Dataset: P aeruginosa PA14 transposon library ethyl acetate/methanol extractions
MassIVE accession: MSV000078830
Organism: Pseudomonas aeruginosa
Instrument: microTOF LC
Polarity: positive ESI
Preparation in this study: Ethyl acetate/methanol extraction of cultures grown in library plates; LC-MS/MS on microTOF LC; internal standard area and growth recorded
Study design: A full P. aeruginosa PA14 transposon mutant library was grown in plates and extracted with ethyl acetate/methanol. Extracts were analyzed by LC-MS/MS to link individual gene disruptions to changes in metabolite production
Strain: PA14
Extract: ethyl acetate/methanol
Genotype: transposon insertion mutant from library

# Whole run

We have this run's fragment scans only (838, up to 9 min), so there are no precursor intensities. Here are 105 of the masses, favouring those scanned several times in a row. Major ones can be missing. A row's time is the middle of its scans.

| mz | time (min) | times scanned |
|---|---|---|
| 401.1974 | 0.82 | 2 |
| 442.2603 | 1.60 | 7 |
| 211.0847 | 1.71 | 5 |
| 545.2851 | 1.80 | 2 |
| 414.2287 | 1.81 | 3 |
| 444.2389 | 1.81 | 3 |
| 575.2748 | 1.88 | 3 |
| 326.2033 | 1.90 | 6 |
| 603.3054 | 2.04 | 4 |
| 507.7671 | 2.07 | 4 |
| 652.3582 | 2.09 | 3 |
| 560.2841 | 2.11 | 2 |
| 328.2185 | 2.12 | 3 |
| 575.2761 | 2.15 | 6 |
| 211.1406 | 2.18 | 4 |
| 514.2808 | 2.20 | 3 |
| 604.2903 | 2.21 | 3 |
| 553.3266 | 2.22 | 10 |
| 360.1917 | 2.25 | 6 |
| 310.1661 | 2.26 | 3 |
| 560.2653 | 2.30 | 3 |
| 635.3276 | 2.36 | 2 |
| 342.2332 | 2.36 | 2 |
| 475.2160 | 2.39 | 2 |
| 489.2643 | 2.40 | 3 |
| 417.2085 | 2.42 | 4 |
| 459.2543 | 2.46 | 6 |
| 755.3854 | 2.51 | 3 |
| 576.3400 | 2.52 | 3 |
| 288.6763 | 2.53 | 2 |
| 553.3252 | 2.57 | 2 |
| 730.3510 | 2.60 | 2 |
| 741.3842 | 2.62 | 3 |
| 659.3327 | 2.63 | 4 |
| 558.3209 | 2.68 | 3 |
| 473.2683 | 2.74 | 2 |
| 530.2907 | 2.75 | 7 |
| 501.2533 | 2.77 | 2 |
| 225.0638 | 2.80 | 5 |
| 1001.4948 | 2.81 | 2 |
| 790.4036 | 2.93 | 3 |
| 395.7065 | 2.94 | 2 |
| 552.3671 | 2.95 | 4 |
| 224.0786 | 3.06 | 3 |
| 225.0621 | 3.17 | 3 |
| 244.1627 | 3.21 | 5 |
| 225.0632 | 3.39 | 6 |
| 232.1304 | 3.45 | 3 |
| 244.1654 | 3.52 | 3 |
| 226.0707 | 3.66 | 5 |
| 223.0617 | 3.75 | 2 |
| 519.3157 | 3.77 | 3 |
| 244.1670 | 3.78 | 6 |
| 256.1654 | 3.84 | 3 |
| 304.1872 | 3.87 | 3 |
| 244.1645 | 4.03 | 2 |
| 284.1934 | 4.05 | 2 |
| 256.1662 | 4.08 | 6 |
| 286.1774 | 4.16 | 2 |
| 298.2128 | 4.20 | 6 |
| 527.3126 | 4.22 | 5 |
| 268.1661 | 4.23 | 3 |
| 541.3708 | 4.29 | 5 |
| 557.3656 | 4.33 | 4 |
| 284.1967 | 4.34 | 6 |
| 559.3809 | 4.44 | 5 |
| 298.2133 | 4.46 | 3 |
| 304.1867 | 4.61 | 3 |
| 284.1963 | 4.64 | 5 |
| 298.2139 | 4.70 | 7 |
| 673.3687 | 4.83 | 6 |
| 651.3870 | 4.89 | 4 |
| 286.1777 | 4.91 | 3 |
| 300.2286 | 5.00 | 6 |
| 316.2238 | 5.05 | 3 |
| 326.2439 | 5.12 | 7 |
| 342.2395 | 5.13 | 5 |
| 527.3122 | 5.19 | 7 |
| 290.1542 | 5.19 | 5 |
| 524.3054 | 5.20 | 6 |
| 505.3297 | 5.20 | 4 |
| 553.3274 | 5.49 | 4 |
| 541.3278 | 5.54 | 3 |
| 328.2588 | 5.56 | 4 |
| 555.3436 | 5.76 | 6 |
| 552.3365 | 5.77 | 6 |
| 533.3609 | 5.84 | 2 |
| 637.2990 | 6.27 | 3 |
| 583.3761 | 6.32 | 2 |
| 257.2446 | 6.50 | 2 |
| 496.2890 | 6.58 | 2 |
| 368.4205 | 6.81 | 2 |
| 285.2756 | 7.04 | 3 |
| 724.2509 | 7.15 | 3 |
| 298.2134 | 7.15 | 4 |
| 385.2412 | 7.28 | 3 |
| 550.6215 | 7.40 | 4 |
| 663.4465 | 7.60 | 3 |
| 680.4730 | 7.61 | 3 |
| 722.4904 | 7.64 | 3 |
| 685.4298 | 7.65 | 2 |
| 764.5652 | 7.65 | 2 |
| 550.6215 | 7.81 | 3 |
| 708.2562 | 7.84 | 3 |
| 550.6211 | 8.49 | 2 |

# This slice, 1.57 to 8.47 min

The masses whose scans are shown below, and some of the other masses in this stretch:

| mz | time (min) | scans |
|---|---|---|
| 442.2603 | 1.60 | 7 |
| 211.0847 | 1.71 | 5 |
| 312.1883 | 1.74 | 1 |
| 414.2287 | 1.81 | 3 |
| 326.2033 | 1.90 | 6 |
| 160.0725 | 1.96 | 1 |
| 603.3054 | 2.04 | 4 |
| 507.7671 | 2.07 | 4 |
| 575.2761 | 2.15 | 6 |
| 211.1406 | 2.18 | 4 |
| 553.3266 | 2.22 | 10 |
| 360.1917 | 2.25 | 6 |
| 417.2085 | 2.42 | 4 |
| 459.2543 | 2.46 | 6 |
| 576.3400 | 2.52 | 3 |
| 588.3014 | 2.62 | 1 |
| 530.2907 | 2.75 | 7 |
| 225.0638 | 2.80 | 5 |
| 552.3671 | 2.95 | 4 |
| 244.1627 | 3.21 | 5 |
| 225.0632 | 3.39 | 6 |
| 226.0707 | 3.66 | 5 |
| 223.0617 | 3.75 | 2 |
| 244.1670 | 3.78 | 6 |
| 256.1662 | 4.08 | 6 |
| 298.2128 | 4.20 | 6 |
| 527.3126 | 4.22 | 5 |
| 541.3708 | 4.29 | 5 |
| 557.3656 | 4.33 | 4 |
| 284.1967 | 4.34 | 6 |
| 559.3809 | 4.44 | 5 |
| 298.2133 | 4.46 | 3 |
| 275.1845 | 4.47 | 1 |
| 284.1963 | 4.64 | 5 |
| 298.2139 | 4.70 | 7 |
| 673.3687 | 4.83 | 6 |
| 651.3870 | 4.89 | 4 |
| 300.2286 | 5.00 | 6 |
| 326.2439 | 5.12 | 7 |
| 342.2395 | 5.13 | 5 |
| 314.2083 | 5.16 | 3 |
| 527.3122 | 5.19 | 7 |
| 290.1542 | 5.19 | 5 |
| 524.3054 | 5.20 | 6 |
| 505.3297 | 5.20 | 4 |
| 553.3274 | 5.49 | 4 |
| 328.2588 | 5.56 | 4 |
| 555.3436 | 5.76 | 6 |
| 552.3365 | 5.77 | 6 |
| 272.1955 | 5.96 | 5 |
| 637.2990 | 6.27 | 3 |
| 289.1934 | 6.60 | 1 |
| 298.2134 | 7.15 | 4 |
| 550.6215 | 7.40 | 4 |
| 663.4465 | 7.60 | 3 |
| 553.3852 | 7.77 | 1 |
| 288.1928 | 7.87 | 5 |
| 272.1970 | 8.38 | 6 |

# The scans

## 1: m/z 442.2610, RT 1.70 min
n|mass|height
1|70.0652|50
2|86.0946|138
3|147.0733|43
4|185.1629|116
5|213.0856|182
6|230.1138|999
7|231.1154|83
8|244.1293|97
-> Likely formula C20H35N5O6 ([M+H]+, ion C20H36N5O6+). (p = 0.79).
Annotated peaks:
- m/z 70.0652 C4H8N+
- m/z 86.0946 C5H12N+
- m/z 230.1138 C9H16N3O4+
- m/z 244.1293 C10H18N3O4+
Structure candidates for C20H35N5O6 [M+H]+, most likely first:
- CCC(C)C(N)C(=O)NC(C(=O)N1CCCC1C(=O)NC(CC(N)=O)C(=O)O)C(C)C (in silico) (0.10)
- CC(C)CC(N)C(=O)NC(C(=O)N1CCCC1C(=O)NC(CC(N)=O)C(=O)O)C(C)C (in silico) (0.05)
- not listed (0.85)

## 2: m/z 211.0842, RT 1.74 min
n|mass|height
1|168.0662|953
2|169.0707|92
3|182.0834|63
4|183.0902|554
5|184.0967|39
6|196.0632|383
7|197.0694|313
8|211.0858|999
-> [M+H]+ of C13H10N2O, probably Pyocyanin, C[n+]1c2ccccc2nc2c([O-])cccc21. (p = 0.90). Likely class: Diazanaphthalenes.
Annotated peaks:
- m/z 183.0902 C12H11N2+ (CO lost)
- m/z 197.0694 C12H9N2O+ (CH2 lost)
- m/z 211.0858 precursor
Structure candidates for C13H10N2O [M+H]+, most likely first:
- Pyocyanin, C[n+]1c2ccccc2nc2c([O-])cccc21 (0.90)
- not listed (0.10)

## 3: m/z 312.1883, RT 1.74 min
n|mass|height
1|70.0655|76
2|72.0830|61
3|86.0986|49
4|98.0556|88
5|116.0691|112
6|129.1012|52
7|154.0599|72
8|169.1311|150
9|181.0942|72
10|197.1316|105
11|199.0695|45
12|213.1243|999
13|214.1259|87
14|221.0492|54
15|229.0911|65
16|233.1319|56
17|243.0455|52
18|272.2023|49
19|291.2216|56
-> [M+H]+ of C15H25N3O4; a weak lead is Val-pro-pro, CC(C)C(N)C(=O)N1CCCC1C(=O)N1CCCC1C(=O)O or something close to it. (p = 0.53).
Annotated peaks:
- m/z 70.0655 C4H8N+
- m/z 116.0691 C5H10NO2+
- m/z 129.1012 C6H13N2O+
- m/z 154.0599 C6H8N3O2+
- m/z 199.0695 C8H11N2O4+
- m/z 213.1243 C10H17N2O3+ (C5H9NO lost)

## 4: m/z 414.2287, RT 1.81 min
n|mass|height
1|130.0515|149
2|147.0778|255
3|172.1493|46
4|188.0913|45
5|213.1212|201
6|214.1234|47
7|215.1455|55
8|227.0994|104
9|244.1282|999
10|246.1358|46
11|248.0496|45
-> Tentative composition C24H32NO5+. Another ion of the same compound would help confirm this. (p = 0.57).
Annotated peaks:
- m/z 130.0515 C5H8NO3+
- m/z 188.0913 C8H14NO4+
- m/z 215.1455 C15H19O+
- m/z 246.1358 C11H20NO5+

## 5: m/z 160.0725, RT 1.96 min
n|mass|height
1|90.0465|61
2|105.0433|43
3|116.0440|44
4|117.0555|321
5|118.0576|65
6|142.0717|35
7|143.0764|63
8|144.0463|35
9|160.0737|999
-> Tentative composition C8H11NNaO+. This scan alone may not settle the call. (p = 0.56).
Structure candidates for C8H11NO [M+Na]+, most likely first:
- 4-Methoxy-2-methylaniline, COc1ccc(N)c(C)c1 (0.29)
- not listed (0.71)

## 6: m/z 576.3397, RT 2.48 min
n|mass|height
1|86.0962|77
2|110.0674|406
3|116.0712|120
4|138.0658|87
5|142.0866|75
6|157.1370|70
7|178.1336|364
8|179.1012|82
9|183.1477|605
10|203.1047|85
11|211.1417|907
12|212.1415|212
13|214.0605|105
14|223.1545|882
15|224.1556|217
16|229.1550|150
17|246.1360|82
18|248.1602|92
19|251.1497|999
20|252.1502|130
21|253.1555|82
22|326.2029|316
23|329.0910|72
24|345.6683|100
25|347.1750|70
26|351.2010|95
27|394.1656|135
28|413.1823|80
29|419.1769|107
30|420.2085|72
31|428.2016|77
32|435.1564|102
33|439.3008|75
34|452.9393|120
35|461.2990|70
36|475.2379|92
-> Tentative composition C29H46N5O7+. Another ion of the same compound would help confirm this. (p = 0.62).
Annotated peaks:
- m/z 86.0962 C5H12N+
- m/z 116.0712 C5H10NO2+
- m/z 138.0658 C6H8N3O+
- m/z 142.0866 C7H12NO2+
- m/z 178.1336 C10H16N3+
- m/z 214.0605 C11H8N3O2+
- m/z 229.1550 C11H21N2O3+
- m/z 248.1602 C10H22N3O4+
- m/z 326.2029 C11H28N5O6+
- m/z 347.1750 C17H23N4O4+
- m/z 351.2010 C17H27N4O4+
- m/z 419.1769 C21H27N2O7+
- m/z 420.2085 C21H30N3O6+
- m/z 428.2016 C24H30NO6+

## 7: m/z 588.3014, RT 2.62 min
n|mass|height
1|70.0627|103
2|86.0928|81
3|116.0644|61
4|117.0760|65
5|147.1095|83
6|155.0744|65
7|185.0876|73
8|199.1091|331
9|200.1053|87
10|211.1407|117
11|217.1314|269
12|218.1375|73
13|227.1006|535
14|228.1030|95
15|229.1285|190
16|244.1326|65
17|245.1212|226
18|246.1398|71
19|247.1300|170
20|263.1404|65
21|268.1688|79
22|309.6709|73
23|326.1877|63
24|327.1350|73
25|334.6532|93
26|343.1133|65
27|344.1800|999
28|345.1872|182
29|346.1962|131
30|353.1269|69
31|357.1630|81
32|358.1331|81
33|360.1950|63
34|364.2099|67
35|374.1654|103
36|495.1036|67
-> Likely formula C29H41N5O8 ([M+H]+, ion C29H42N5O8+). This scan alone may not settle the call. (p = 0.88).
Annotated peaks:
- m/z 199.1091 C9H15N2O3+
- m/z 211.1407 C6H19N4O4+
- m/z 229.1285 C9H17N4O3+
- m/z 244.1326 C15H18NO2+
- m/z 268.1688 C18H22NO+
- m/z 326.1877 C19H24N3O2+
- m/z 327.1350 C18H19N2O4+
- m/z 343.1133 C14H19N2O8+
- m/z 357.1630 C16H25N2O7+
- m/z 358.1331 C13H20N5O7+
- m/z 374.1654 C14H24N5O7+

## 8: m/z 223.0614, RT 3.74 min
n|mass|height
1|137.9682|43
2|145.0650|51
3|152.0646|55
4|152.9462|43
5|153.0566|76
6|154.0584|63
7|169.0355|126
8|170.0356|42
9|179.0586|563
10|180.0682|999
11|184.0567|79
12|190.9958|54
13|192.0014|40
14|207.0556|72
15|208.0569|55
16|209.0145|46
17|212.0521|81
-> Likely calcium adduct ion: CaC10H15O3+. This scan alone may not settle the call. (p = 0.85)

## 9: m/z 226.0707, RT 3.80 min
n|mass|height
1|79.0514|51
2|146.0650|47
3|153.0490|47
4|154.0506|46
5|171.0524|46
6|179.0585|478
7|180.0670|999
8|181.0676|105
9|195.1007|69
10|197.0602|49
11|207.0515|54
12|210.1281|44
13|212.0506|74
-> [M+H]+ of C13H8N2O2, probably phenazine-1-carboxylic acid, O=C(O)c1cccc2nc3ccccc3nc12. (p = 0.90) Likely class: Diazanaphthalenes. What was isolated is the M+1 isotope of that ion.

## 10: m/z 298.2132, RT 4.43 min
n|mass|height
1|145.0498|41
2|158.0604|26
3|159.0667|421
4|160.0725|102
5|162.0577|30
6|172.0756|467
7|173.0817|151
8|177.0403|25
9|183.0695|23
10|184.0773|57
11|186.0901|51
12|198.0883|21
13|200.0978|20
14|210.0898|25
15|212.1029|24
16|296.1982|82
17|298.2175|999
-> [M+H]+ of C20H27NO; a weak lead is CCCCCCCCC=CCc1cc(=O)c2ccccc2[nH]1 or something close to it. (p = 0.51). Likely class: Quinolines and derivatives.
Annotated peaks:
- m/z 158.0604 C10H8NO+
- m/z 172.0756 C11H10NO+
- m/z 184.0773 C12H10NO+
- m/z 186.0901 C12H12NO+
- m/z 298.2175 precursor

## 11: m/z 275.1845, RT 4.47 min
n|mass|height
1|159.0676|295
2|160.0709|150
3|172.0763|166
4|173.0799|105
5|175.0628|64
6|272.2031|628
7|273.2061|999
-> Tentative composition C17H24NO2+. What was isolated is the M+1 isotope of that ion.

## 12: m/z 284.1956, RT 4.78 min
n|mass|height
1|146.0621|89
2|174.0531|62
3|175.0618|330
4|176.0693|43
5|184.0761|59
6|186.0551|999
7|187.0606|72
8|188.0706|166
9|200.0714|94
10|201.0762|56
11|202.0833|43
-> Likely calcium adduct ion: CaC13H30N3O+. (p = 0.91)

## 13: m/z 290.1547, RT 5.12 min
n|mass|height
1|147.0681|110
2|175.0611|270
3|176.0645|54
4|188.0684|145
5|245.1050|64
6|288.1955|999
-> Likely calcium adduct ion: CaC13H29NOCl+. (p = 0.60)

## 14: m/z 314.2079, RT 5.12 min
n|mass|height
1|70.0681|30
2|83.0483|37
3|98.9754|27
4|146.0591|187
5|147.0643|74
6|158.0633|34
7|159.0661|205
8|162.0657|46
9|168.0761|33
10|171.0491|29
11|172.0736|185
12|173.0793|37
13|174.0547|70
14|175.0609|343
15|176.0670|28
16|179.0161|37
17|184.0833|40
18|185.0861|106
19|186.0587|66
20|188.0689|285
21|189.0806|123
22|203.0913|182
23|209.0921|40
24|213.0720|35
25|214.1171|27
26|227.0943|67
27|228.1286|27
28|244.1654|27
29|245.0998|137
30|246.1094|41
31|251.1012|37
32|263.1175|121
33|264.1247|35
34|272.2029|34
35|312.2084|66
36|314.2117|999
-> Tentative composition C20H28NO2+. (p = 0.58).
Annotated peaks:
- m/z 83.0483 C5H7O+
- m/z 146.0591 C9H8NO+
- m/z 172.0736 C11H10NO+
- m/z 174.0547 C10H8NO2+
- m/z 188.0689 C11H10NO2+
- m/z 272.2029 C18H26NO+ (C2H2O lost)
Structure candidates for C20H27NO2 [M+H]+, most likely first:
- 1-hydroxy-2-[(Z)-undec-4-enyl]quinolin-4-one, CCCCCCC=CCCCc1cc(=O)c2ccccc2n1O (0.43)
- not listed (0.57)

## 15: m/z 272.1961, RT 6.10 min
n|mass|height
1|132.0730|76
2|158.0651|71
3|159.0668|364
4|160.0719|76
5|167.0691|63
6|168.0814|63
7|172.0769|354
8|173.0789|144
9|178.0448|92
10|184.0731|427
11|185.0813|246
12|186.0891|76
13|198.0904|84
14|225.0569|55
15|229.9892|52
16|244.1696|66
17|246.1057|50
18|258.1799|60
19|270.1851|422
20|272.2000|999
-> Likely magnesium adduct ion: MgC13H27N3Na+. This scan alone may not settle the call. (p = 0.67)

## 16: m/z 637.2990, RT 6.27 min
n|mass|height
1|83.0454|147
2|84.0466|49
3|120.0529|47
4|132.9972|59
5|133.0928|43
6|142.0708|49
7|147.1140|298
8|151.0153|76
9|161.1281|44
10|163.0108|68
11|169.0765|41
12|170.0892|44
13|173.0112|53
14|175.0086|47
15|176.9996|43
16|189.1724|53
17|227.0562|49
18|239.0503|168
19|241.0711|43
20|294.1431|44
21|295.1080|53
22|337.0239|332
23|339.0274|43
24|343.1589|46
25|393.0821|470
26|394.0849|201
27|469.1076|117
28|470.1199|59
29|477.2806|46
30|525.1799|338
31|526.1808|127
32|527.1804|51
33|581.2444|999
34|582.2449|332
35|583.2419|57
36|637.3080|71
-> [M+Na]+ of C23H46N6O13; a weak lead is Neomycin, NCC1OC(OC2C(CO)OC(OC3C(O)C(N)CC(N)C3OC3OC(CN)C(O)C(O)C3N)C2O)C(N)C(O)C1O or something close to it. (p = 0.58). Likely class: Organooxygen compounds.
Annotated peaks:
- m/z 161.1281 C7H17N2O2+
- m/z 169.0765 C11H9N2+
- m/z 525.1799 C15H30N6NaO13+
- m/z 581.2444 C19H38N6NaO13+ (C4H8 lost)
- m/z 637.3080 precursor

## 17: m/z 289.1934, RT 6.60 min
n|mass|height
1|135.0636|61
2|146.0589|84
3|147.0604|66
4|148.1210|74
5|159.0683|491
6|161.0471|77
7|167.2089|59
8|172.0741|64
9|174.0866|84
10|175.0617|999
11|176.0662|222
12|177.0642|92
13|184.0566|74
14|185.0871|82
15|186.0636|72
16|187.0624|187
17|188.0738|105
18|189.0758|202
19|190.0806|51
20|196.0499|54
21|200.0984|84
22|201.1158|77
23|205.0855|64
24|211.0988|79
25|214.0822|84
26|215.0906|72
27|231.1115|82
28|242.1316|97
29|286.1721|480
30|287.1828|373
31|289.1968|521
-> Tentative composition C17H25N2O2+. (p = 0.60).
Annotated peaks:
- m/z 146.0589 C9H8NO+
- m/z 172.0741 C11H10NO+
- m/z 231.1115 C13H15N2O2+ (C4H10 lost)

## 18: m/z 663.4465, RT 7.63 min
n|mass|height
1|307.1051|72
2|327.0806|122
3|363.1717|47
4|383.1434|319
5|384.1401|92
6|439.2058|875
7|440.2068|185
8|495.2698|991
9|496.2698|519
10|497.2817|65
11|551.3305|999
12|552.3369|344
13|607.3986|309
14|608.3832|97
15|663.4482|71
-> [M+H]+ of C42H63O4P, probably Tris(2,4-di-tert-butylphenyl)phosphate, CC(C)(C)c1ccc(OP(=O)(Oc2ccc(C(C)(C)C)cc2C(C)(C)C)Oc2ccc(C(C)(C)C)cc2C(C)(C)C)c(C(C)(C)C)c1. (p = 0.83). Likely class: Organic phosphoric acids and derivatives.
Annotated peaks:
- m/z 383.1434 C22H24O4P+
- m/z 439.2058 C26H32O4P+
- m/z 495.2698 C30H40O4P+
- m/z 497.2817 C30H42O4P+
- m/z 551.3305 C34H48O4P+
- m/z 663.4482 precursor
Structure candidates for C42H63O4P [M+H]+, most likely first:
- Tris(2,4-di-tert-butylphenyl)phosphate, CC(C)(C)c1ccc(OP(=O)(Oc2ccc(C(C)(C)C)cc2C(C)(C)C)Oc2ccc(C(C)(C)C)cc2C(C)(C)C)c(C(C)(C)C)c1 (0.83)
- not listed (0.17)

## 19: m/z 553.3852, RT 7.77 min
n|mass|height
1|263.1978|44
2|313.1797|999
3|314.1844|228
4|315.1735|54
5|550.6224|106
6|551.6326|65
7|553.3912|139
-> Tentative composition C30H58NaO5S+. (p = 0.71).
Structure candidates for C30H58O5S [M+Na]+, most likely first:
- Didodecyl 3,3'-sulphinylbispropionate, CCCCCCCCCCCCOC(=O)CC[S+]([O-])CCC(=O)OCCCCCCCCCCCC (0.37)
- not listed (0.63)

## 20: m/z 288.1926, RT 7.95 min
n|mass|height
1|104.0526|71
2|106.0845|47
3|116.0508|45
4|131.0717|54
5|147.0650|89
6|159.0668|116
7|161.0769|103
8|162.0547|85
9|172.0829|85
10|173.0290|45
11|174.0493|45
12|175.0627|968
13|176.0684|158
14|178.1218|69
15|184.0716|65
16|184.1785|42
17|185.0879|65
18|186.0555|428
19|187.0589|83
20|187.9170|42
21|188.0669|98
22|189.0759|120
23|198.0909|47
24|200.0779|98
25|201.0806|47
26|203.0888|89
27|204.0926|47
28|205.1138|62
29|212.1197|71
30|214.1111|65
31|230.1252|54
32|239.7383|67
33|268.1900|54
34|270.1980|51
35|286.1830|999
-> Composition C18H26NO2+; not identified further.

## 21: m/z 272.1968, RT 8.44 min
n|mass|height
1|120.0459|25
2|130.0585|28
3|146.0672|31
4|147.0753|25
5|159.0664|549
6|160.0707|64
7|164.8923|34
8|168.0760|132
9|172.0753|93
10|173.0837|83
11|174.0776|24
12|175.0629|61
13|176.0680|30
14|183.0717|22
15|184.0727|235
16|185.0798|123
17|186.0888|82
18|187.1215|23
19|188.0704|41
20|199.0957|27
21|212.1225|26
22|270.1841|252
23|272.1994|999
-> Likely magnesium adduct ion: MgC13H27N3Na+. This scan alone may not settle the call. (p = 0.54)

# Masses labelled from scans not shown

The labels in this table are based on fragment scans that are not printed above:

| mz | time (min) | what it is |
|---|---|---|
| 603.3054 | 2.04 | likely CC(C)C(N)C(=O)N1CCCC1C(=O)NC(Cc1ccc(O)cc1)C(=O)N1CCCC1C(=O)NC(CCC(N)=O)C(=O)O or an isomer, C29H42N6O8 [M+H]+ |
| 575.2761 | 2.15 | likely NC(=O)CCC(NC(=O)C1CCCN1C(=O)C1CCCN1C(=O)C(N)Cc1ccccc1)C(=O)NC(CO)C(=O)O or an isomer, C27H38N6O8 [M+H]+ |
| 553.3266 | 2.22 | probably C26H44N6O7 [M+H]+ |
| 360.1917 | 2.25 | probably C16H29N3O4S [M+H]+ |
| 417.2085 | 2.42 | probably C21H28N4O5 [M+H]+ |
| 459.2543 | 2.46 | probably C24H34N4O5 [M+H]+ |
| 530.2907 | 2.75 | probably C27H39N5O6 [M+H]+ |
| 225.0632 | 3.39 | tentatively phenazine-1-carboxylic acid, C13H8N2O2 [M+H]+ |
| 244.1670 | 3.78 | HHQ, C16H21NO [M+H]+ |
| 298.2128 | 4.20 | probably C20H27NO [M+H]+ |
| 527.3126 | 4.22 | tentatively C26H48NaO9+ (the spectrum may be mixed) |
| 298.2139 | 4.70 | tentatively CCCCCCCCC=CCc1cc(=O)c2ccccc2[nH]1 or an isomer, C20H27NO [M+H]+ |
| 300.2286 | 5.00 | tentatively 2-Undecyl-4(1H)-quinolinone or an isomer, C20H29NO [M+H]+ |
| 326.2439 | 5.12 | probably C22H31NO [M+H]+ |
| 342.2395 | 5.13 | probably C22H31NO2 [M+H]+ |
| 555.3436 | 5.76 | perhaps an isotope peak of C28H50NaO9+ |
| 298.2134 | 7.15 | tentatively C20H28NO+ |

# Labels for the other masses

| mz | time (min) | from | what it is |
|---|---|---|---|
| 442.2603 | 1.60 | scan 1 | probably C20H35N5O6 [M+H]+ |
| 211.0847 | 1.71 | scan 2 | likely Pyocyanin, C13H10N2O [M+H]+ |
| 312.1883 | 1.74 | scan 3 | tentatively Val-pro-pro or an isomer, C15H25N3O4 [M+H]+ |
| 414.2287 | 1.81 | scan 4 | tentatively C24H32NO5+ |
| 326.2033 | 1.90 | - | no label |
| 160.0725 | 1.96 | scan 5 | tentatively C8H11NNaO+ |
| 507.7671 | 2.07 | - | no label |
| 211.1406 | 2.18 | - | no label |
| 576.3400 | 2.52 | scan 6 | tentatively C29H46N5O7+ |
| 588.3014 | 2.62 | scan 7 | probably C29H41N5O8 [M+H]+ |
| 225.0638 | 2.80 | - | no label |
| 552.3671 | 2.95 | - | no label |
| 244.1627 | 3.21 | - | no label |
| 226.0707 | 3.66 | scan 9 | perhaps an isotope peak of C13H9N2O2+ |
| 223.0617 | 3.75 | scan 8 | probably a calcium adduct ion |
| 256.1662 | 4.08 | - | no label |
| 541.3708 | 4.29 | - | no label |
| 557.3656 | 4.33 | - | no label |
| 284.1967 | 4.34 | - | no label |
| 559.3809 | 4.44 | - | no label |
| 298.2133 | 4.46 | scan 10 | tentatively CCCCCCCCC=CCc1cc(=O)c2ccccc2[nH]1 or an isomer, C20H27NO [M+H]+ |
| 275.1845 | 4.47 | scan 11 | perhaps an isotope peak of C17H24NO2+ |
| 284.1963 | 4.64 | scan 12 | probably a calcium adduct ion |
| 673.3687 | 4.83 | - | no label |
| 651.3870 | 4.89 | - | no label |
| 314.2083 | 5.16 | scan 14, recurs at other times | tentatively C20H28NO2+ (perhaps background, or a peak's tail) |
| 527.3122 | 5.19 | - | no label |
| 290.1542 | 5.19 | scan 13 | probably a calcium adduct ion |
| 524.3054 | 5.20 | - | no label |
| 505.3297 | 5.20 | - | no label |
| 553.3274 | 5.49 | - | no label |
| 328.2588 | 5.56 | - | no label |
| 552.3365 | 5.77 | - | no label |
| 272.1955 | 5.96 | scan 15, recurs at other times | probably a magnesium adduct ion (perhaps background, or a peak's tail) |
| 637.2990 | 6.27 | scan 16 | tentatively Neomycin or an isomer, C23H46N6O13 [M+Na]+ |
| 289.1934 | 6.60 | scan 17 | tentatively C17H25N2O2+ |
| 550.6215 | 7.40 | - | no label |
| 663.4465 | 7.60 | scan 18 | likely Tris(2,4-di-tert-butylphenyl)phosphate, C42H63O4P [M+H]+, usually a lab contaminant |
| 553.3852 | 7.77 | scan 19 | tentatively C30H58NaO5S+ |
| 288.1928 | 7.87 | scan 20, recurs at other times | probably C18H26NO2+ (perhaps background, or a peak's tail) |
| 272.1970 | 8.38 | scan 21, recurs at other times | probably a magnesium adduct ion (perhaps background, or a peak's tail) |